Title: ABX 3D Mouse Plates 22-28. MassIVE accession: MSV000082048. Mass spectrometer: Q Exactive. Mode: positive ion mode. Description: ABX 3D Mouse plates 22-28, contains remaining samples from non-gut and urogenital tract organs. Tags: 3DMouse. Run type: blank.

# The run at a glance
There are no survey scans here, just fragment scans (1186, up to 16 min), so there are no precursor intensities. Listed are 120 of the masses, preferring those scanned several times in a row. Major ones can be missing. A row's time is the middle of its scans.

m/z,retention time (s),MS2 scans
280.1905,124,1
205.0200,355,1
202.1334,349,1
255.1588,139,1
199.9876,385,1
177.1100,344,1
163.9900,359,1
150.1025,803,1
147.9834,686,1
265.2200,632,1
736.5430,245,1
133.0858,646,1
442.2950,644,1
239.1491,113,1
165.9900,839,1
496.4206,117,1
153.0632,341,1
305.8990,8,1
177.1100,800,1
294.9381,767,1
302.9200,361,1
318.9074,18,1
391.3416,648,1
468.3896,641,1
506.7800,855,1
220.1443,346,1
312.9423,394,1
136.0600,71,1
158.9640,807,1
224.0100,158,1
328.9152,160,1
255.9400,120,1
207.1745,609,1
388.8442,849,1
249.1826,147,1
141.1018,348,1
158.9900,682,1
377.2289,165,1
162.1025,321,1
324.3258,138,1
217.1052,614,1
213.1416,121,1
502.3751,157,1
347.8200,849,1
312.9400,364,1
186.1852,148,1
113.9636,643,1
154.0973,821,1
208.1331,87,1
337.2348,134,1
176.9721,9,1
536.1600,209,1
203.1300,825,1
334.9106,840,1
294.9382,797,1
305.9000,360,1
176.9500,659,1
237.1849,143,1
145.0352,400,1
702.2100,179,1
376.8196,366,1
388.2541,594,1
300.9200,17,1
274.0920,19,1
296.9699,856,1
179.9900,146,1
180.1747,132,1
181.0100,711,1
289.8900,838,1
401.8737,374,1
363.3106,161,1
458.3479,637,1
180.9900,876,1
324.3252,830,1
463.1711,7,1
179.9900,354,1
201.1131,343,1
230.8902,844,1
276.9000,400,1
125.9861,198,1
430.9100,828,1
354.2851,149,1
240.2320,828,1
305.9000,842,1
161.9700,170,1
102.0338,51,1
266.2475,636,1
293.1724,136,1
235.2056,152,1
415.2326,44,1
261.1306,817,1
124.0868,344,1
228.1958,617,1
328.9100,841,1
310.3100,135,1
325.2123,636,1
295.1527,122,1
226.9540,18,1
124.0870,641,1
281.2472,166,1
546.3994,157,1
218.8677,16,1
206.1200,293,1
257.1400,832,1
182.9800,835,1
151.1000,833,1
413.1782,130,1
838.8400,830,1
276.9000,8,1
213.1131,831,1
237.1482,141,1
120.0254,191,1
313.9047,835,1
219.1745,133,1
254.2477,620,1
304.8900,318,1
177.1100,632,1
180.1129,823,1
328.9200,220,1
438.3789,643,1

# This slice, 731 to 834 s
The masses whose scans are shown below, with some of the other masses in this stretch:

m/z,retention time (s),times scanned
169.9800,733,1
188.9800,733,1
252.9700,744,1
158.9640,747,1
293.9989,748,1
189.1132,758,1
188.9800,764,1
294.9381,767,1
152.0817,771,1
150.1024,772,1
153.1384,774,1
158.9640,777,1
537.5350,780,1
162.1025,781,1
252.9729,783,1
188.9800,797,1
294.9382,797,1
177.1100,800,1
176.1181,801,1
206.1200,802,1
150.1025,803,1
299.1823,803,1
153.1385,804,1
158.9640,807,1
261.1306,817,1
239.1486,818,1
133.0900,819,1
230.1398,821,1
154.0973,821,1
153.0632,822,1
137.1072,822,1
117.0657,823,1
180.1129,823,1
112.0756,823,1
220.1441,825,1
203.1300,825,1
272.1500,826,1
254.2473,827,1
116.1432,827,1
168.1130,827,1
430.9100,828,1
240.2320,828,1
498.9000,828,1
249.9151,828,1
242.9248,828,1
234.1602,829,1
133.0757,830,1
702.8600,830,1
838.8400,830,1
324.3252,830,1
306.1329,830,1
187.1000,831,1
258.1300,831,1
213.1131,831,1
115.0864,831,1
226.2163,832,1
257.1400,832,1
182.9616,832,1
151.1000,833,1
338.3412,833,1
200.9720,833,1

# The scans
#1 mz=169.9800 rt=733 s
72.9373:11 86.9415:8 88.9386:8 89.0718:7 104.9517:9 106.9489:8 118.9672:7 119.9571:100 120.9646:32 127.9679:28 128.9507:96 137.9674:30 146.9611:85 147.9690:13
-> Likely inorganic or metal-containing ion.

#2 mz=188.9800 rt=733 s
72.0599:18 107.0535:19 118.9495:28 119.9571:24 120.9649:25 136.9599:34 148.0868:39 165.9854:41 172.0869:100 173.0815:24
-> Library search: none. No confident formula.

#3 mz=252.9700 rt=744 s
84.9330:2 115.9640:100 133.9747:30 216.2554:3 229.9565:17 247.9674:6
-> Likely inorganic or metal-containing ion.

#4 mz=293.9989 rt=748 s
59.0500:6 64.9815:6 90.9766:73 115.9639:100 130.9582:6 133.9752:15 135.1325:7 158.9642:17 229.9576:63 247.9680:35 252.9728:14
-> Likely inorganic or metal-containing ion.

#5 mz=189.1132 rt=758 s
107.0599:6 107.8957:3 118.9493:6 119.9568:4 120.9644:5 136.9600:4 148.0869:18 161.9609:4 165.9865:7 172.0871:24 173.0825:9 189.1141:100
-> Ion formula C10H13N4+; adduct and structure open. This scan alone may not settle the call.
Peak assignments:
189.1141 = precursor
173.0825 = C9H9N4+
172.0871 = C10H10N3+
148.0869 = C8H10N3+
107.0599 = C6H7N2+

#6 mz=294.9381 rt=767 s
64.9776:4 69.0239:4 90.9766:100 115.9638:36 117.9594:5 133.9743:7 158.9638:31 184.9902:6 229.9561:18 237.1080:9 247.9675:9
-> Likely salt cluster ion.

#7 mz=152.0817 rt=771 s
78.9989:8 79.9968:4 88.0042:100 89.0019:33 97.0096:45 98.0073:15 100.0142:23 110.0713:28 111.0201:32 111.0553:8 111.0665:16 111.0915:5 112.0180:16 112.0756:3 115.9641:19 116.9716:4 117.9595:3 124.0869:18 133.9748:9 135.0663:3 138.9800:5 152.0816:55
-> Tentative composition C7H10N3O+.

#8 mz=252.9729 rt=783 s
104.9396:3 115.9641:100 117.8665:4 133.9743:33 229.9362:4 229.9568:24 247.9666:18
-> Likely inorganic or metal-containing ion.

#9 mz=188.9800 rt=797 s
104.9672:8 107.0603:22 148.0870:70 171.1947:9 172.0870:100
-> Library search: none. No confident formula.

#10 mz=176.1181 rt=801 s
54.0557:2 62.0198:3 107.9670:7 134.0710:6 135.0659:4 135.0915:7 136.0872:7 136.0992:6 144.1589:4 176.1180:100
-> Tentative composition C10H14N3+.
Peak assignments:
176.1180 = precursor
136.0992 = C8H12N2+•
136.0872 = C7H10N3+
135.0915 = C8H11N2+
134.0710 = C7H8N3+

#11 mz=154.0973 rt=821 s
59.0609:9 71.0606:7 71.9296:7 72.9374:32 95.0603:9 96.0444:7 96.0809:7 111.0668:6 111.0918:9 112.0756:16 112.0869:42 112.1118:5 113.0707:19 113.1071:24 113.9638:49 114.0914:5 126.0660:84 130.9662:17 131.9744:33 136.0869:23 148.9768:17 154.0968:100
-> Likely formula C7H11N3O ([M+H]+, ion C7H12N3O+).
Chance of each structure for C7H11N3O [M+H]+:
0.11 N-Acetylhistamine, CC(=O)NCCc1c[nH]cn1
0.89 none of these
Peak assignments:
154.0968 = precursor
136.0869 = C7H10N3+
126.0660 = C5H8N3O+
114.0914 = C6H12NO+
113.0707 = C5H9N2O+
112.0869 = C5H10N3+
112.0756 = C6H10NO+
111.0918 = C6H11N2+
96.0809 = C6H10N+
96.0444 = C5H6NO+
95.0603 = C5H7N2+
71.0606 = C3H7N2+
59.0609 = C2H7N2+

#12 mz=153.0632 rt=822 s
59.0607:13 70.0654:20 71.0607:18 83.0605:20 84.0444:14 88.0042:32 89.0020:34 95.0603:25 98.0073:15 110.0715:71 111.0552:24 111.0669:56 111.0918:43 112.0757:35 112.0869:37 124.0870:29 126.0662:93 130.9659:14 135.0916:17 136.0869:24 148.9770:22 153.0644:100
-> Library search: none. No confident formula.

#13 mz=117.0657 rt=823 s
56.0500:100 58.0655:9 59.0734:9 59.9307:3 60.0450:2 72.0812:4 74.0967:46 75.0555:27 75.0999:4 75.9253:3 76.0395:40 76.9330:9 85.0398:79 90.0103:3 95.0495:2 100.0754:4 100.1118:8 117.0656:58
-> Ion formula C4H9N2O2+; adduct and structure open.
Peak assignments:
117.0656 = precursor
85.0398 = C3H5N2O+
76.0395 = C2H6NO2+
75.0555 = C2H7N2O+
58.0655 = C3H8N+
56.0500 = C3H6N+

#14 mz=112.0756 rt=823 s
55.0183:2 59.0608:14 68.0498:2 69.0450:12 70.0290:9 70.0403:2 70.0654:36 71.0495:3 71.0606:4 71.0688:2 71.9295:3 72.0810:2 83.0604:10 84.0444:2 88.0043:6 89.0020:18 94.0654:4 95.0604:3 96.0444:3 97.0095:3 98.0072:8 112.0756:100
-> Likely formula C6H9NO ([M+H]+, ion C6H10NO+).

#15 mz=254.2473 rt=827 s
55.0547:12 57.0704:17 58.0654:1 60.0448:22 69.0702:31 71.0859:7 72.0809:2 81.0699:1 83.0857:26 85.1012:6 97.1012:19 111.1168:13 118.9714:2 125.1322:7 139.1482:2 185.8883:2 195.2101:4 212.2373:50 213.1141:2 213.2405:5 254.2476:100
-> Likely formula C16H31NO ([M+H]+, ion C16H32NO+).
Peak assignments:
254.2476 = precursor
212.2373 = C14H30N+
195.2101 = C14H27+
125.1322 = C9H17+
111.1168 = C8H15+
97.1012 = C7H13+
85.1012 = C6H13+
83.0857 = C6H11+
71.0859 = C5H11+
69.0702 = C5H9+
60.0448 = C2H6NO+
57.0704 = C4H9+
55.0547 = C4H7+

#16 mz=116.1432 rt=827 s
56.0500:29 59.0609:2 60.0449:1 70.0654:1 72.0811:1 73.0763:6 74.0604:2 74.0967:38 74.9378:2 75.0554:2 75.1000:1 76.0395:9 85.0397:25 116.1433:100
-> Likely formula C7H17N ([M+H]+, ion C7H18N+).

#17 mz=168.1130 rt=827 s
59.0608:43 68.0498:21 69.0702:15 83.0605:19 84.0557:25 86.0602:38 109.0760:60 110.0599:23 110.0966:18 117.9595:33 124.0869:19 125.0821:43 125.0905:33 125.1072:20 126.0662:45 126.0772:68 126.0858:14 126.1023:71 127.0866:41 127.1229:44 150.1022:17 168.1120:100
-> Ion formula C8H14N3O+; adduct and structure open.
Peak assignments:
168.1120 = precursor
150.1022 = C8H12N3+
127.0866 = C6H11N2O+
126.1023 = C6H12N3+
126.0662 = C5H8N3O+
125.1072 = C7H13N2+
124.0869 = C6H10N3+
110.0966 = C7H12N+
110.0599 = C6H8NO+
109.0760 = C6H9N2+
86.0602 = C4H8NO+
84.0557 = C3H6N3+
83.0605 = C4H7N2+
69.0702 = C5H9+
68.0498 = C4H6N+
59.0608 = C2H7N2+

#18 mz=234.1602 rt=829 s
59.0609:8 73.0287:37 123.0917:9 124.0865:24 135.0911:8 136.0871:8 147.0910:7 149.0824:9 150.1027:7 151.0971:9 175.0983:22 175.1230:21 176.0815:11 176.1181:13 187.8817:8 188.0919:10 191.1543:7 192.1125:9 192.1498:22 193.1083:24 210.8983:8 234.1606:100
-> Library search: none. No confident formula. Losses from the precursor: C2H2O to 192.1498, C3H6 to 192.1125, HNCO to 191.1543.

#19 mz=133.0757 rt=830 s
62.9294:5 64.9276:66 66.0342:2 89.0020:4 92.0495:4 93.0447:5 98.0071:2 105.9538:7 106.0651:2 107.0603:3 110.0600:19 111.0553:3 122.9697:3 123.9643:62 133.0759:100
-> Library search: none. No confident formula.

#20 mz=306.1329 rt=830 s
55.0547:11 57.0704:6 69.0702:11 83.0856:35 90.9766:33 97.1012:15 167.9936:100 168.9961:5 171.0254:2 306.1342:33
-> Tentative composition C17H24NS2+.
Peak assignments:
306.1342 = precursor
167.9936 = C7H6NS2+
97.1012 = C7H13+
83.0856 = C6H11+
69.0702 = C5H9+
57.0704 = C4H9+
55.0547 = C4H7+

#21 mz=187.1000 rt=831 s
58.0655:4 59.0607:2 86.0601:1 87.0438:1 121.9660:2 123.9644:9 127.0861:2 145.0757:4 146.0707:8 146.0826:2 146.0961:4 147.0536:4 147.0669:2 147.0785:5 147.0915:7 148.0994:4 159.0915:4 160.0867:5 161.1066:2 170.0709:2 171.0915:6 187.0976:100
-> Tentative composition C10H11N4+.

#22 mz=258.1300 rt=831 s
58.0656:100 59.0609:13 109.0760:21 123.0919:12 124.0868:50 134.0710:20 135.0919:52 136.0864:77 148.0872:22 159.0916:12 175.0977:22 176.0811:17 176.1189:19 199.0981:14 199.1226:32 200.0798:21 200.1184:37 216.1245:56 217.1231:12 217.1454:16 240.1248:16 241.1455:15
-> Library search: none. No confident formula.

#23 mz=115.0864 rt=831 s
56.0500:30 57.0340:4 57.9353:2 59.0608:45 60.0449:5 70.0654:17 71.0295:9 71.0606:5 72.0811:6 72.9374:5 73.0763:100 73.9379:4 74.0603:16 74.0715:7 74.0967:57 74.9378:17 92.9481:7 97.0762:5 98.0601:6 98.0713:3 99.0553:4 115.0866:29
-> Likely formula C5H10N2O ([M+H]+, ion C5H11N2O+).
Peak assignments:
115.0866 = precursor
98.0601 = C5H8NO+
97.0762 = C5H9N2+
74.0603 = C3H8NO+
73.0763 = C3H9N2+
72.0811 = C4H10N+
71.0606 = C3H7N2+
70.0654 = C4H8N+
60.0449 = C2H6NO+
59.0608 = C2H7N2+
57.0340 = C3H5O+
56.0500 = C3H6N+

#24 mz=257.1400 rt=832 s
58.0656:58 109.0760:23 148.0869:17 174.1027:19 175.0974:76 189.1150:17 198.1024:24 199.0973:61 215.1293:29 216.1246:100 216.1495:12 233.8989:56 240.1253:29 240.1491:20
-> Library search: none. No confident formula. Losses from the precursor: C2H2O to 215.1293.

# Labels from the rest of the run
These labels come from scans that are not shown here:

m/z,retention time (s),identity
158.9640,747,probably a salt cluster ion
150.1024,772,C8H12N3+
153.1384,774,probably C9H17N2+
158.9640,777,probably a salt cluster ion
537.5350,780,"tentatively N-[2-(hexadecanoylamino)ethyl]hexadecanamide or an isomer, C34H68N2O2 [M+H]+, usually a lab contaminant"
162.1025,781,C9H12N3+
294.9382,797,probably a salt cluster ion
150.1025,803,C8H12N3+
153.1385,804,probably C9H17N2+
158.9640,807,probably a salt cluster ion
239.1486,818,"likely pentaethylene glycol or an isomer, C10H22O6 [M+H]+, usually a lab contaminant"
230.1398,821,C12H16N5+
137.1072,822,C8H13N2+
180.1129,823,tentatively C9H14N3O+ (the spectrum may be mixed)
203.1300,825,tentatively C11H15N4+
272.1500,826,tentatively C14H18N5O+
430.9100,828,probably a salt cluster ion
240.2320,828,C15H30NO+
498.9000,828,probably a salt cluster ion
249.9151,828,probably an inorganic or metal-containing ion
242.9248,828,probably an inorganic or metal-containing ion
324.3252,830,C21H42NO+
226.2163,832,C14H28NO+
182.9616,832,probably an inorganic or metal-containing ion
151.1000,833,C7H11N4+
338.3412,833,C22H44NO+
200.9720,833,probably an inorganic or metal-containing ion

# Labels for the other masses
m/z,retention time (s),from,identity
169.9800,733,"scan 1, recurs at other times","probably an inorganic or metal-containing ion (perhaps background, or a peak's tail)"
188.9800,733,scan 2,unknown
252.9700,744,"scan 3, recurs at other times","probably an inorganic or metal-containing ion (perhaps background, or a peak's tail)"
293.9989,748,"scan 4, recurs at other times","probably an inorganic or metal-containing ion (perhaps background, or a peak's tail)"
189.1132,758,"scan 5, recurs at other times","probably C10H13N4+ (perhaps background, or a peak's tail)"
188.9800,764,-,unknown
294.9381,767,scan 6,probably a salt cluster ion
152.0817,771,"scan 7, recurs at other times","tentatively C7H10N3O+ (perhaps background, or a peak's tail)"
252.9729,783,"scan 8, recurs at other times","probably an inorganic or metal-containing ion (perhaps background, or a peak's tail)"
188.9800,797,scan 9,unknown
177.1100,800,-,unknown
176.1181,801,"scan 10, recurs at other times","tentatively C10H14N3+ (perhaps background, or a peak's tail)"
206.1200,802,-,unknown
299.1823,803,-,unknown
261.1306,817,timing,"probably [M+Na]+ of the molecule that gives 239.1486 (likely pentaethylene glycol or an isomer), usually a lab contaminant"
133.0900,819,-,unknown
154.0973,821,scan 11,probably C7H11N3O [M+H]+
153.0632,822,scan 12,unknown
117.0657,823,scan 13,C4H9N2O2+
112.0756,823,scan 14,probably C6H9NO [M+H]+
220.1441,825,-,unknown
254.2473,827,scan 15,probably C16H31NO [M+H]+
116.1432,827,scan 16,probably C7H17N [M+H]+
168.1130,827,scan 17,C8H14N3O+
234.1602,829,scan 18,unknown
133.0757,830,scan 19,unknown
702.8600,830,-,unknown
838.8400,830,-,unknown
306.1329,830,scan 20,tentatively C17H24NS2+
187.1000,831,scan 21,tentatively C10H11N4+
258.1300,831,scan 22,unknown
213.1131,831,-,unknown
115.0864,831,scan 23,probably C5H10N2O [M+H]+
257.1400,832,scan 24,unknown

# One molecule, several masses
- At 818 s, 2 masses probably come from one molecule, likely pentaethylene glycol or an isomer (C10H22O6), usually a lab contaminant: 239.1486 [M+H]+ and 261.1306 [M+Na]+.